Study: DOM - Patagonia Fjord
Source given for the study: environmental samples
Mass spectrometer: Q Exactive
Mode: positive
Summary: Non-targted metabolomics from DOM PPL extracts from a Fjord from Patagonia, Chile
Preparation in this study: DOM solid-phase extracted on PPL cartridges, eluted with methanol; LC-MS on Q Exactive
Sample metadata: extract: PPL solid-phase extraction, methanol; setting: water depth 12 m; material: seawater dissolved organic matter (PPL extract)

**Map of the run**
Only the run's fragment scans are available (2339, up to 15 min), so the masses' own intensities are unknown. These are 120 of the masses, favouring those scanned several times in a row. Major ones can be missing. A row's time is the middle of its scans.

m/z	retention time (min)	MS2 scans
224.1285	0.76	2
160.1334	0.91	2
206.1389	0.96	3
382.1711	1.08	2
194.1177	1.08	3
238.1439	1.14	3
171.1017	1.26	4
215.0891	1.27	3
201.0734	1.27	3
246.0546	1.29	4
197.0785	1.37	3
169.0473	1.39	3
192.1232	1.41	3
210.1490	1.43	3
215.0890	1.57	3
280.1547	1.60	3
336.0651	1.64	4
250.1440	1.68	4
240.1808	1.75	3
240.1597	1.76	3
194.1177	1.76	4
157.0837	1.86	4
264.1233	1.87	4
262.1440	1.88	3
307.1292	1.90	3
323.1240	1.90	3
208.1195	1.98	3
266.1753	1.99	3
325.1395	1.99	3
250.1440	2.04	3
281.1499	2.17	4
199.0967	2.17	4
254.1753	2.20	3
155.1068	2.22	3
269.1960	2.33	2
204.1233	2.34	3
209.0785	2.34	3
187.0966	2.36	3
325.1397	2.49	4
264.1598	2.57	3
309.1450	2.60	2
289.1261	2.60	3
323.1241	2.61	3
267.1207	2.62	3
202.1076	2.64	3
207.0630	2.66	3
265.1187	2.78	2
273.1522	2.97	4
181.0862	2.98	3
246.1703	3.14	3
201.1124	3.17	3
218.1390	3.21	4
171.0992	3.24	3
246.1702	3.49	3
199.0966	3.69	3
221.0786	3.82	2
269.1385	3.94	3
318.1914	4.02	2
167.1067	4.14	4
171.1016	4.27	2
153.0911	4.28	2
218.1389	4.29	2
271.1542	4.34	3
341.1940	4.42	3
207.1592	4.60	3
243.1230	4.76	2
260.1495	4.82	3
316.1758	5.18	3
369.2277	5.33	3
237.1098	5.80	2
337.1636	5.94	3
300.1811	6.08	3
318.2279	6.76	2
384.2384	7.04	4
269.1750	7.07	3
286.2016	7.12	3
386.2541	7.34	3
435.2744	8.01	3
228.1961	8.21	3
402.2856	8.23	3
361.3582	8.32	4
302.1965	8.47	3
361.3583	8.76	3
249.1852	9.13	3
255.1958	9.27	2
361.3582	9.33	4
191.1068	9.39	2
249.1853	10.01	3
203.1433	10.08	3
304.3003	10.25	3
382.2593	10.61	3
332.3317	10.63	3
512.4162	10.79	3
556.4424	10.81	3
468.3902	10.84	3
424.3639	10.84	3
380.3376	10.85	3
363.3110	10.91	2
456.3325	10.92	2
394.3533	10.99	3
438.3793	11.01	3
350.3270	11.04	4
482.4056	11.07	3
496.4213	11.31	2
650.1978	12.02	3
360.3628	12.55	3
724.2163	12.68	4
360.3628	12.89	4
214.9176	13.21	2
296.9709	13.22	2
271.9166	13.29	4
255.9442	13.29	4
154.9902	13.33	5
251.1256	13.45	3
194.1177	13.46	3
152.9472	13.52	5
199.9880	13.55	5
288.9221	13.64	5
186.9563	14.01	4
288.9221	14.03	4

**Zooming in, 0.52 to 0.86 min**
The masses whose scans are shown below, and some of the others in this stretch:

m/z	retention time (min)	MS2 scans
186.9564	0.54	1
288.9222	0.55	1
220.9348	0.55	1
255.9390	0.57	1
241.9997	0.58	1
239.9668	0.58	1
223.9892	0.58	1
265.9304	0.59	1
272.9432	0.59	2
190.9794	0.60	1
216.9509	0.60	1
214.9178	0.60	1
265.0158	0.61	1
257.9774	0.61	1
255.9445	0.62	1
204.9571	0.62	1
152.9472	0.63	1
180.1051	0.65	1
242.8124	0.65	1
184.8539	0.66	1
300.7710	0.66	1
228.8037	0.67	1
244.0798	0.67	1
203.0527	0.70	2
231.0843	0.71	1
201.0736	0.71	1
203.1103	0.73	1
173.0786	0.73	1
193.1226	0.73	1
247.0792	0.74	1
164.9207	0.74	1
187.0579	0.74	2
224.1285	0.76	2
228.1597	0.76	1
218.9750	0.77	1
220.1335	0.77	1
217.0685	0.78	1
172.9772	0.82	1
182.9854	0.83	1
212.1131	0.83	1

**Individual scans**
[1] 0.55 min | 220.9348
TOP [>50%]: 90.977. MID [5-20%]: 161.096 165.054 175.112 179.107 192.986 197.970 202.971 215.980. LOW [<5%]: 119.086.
Reads as inorganic or metal-containing ion. This scan alone may not settle the call. Estimated probability 0.78.

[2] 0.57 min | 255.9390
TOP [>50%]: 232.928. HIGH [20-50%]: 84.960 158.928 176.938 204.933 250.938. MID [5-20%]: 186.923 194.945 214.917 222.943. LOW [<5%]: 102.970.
Reads as inorganic or metal-containing ion. Estimated probability 0.80.

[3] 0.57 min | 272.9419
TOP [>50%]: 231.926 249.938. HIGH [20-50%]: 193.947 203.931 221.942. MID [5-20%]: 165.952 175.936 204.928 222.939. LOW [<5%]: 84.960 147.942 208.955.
Reads as inorganic or metal-containing ion. Estimated probability 0.80.

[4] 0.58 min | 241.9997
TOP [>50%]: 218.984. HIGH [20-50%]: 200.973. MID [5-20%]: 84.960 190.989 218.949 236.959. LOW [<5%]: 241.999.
Reads as inorganic or metal-containing ion. Estimated probability 0.80.

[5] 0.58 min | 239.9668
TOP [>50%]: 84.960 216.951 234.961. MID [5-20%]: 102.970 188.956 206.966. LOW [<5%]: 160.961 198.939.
Reads as inorganic or metal-containing ion. Estimated probability 0.80.

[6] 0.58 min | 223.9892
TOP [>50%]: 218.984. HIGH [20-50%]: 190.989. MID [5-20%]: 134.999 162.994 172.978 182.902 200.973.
Reads as metal adduct ion. Estimated probability 0.58.

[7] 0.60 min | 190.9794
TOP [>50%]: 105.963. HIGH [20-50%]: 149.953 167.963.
Reads as inorganic or metal-containing ion. Estimated probability 0.80.

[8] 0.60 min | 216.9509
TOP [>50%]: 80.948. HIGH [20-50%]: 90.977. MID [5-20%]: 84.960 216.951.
Reads as inorganic or metal-containing ion. Estimated probability 0.80.

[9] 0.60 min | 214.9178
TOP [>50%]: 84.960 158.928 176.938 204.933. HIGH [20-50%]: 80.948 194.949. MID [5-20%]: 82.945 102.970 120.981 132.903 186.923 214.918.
Reads as inorganic or metal-containing ion. Estimated probability 0.80.

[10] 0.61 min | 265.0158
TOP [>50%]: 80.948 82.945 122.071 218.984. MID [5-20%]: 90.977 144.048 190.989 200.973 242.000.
Reads as inorganic or metal-containing ion. Estimated probability 0.80.

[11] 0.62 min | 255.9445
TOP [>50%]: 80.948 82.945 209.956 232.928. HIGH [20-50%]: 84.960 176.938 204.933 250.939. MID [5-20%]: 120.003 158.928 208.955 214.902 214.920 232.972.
Reads as inorganic or metal-containing ion. Estimated probability 0.80.

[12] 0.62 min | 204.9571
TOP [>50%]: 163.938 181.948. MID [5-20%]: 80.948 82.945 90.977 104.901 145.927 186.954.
Reads as inorganic or metal-containing ion. Estimated probability 0.80.

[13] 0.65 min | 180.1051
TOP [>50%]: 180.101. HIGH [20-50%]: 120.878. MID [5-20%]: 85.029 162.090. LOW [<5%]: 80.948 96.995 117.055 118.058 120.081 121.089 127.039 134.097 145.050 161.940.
No formula scored well. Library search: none.

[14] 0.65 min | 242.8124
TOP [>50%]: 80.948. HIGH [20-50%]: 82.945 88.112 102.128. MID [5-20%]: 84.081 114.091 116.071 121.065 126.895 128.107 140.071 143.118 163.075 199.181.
No formula scored well. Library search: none.

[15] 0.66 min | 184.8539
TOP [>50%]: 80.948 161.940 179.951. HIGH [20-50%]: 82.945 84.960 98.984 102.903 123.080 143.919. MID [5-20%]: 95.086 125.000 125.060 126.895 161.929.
No formula scored well. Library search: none.

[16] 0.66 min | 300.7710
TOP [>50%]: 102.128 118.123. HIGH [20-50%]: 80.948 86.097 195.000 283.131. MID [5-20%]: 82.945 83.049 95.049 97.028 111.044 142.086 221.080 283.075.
Low-mass fragments fit 97.028 C5H5O2+, 95.049 C6H7O+, 86.097 C5H12N+, 83.049 C5H7O+. Often a marker: 86.097 (leucine or isoleucine immonium); isomers are possible. No formula scored well. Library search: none.

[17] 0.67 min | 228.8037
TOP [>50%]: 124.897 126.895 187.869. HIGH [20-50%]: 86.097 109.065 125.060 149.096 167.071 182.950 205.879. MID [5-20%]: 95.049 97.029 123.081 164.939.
Reads as inorganic or metal-containing ion. This scan alone may not settle the call. Estimated probability 0.78.

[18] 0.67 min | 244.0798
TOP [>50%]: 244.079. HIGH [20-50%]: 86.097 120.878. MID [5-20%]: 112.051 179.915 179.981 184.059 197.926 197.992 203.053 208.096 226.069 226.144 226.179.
C8H15NNaO6+; most likely C8H15NO6 as [M+Na]+. No structure assigned.

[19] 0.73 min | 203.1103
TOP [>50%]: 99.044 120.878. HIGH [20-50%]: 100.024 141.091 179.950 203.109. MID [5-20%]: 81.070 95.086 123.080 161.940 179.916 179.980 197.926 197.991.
Ion formula probably C10H19O2S+. This spectrum alone may not be enough to confirm it. Some main peaks are unassigned, so the spectrum may be mixed.

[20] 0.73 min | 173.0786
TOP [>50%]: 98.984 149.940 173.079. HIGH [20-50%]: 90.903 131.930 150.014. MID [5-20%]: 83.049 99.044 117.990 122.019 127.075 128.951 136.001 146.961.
Ion formula probably C6H14NaO4+. This spectrum alone may not be enough to confirm it. Some main peaks are unassigned, so the spectrum may be mixed.

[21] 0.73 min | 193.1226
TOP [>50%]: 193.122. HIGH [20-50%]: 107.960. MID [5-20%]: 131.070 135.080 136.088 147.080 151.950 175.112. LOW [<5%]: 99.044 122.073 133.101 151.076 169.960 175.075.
Ion formula C12H17O2+; adduct and structure open.

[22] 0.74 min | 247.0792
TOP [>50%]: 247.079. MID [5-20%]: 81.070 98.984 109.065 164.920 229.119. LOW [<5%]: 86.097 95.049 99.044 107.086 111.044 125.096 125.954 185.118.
Low-mass fragments fit 111.044 C6H7O2+, 109.065 C7H9O+, 107.086 C8H11+, 95.049 C6H7O+, 81.070 C6H9+. No formula scored well. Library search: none.

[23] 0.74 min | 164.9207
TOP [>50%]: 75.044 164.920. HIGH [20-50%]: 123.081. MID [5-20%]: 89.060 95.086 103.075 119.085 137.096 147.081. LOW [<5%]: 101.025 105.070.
No formula scored well. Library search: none.

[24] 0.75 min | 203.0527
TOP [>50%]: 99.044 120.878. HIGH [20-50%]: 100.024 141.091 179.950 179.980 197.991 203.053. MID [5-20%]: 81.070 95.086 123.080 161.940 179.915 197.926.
Ion formula probably C6H12NaO6+. Some main peaks are unassigned, so the spectrum may be mixed.

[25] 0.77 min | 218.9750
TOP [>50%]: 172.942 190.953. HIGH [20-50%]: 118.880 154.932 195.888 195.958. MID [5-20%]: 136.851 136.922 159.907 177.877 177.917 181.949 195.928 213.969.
Reads as inorganic or metal-containing ion. Estimated probability 0.80.

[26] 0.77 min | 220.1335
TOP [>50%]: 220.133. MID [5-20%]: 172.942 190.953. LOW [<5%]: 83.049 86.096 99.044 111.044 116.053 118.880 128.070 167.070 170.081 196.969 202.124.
Ion formula probably C13H18NO2+.

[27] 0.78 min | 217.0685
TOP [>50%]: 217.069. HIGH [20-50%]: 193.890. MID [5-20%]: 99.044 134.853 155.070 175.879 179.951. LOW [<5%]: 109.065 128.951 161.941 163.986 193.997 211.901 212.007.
Ion formula C7H14NaO6+; adduct and structure open. This ion alone may not settle the call.

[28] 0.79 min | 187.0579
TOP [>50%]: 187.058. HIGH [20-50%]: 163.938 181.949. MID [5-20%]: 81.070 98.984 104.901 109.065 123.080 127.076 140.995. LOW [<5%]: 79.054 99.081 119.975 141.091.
Ion formula probably C6H12NaO5+. This scan alone may not settle the call.

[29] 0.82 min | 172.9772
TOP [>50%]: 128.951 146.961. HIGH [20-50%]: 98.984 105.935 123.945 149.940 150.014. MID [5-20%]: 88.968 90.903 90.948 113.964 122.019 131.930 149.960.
Reads as inorganic or metal-containing ion. Estimated probability 0.80.

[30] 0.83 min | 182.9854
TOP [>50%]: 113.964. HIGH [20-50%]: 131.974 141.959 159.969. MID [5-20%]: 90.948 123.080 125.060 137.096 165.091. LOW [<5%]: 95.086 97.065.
Likely iron adduct ion: FeC5H7N2O2+. Estimated probability 0.93.

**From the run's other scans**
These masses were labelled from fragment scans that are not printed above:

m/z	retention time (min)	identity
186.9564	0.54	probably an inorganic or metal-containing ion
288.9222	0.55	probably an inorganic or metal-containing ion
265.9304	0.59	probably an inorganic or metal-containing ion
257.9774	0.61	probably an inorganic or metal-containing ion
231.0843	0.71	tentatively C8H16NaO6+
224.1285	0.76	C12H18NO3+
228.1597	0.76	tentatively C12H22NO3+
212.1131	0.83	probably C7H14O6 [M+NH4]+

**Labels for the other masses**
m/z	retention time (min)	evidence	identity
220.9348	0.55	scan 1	probably an inorganic or metal-containing ion
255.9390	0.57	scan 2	probably an inorganic or metal-containing ion
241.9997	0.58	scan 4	probably an inorganic or metal-containing ion
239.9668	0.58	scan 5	probably an inorganic or metal-containing ion
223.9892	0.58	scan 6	probably a metal adduct ion
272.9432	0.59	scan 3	probably an inorganic or metal-containing ion
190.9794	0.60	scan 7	probably an inorganic or metal-containing ion
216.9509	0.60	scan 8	probably an inorganic or metal-containing ion
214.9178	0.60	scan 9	probably an inorganic or metal-containing ion
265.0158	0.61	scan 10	probably an inorganic or metal-containing ion
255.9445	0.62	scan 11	probably an inorganic or metal-containing ion
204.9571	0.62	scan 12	probably an inorganic or metal-containing ion
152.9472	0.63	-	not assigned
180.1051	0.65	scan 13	not assigned
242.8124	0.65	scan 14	not assigned
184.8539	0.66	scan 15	not assigned
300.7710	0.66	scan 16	not assigned
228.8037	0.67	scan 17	probably an inorganic or metal-containing ion
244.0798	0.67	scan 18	probably C8H15NO6 [M+Na]+
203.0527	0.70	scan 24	tentatively C6H12NaO6+ (the spectrum may be mixed)
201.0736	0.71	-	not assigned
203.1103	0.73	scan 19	tentatively C10H19O2S+ (the spectrum may be mixed)
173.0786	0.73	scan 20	tentatively C6H14NaO4+ (the spectrum may be mixed)
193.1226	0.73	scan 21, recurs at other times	probably C12H17O2+ (perhaps background, or a peak's tail)
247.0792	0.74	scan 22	not assigned
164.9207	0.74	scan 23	not assigned
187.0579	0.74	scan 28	tentatively C6H12NaO5+
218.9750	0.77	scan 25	probably an inorganic or metal-containing ion
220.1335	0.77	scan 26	tentatively C13H18NO2+
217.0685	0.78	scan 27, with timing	probably [M+Na]+ of the molecule that gives 212.1131 (C7H14O6)
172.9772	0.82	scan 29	probably an inorganic or metal-containing ion
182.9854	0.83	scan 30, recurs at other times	probably an iron adduct ion (perhaps background, or a peak's tail)

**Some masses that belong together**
- At 0.83 min, 2 masses probably come from one molecule, C7H14O6: 212.1131 [M+NH4]+ and 217.0685 [M+Na]+.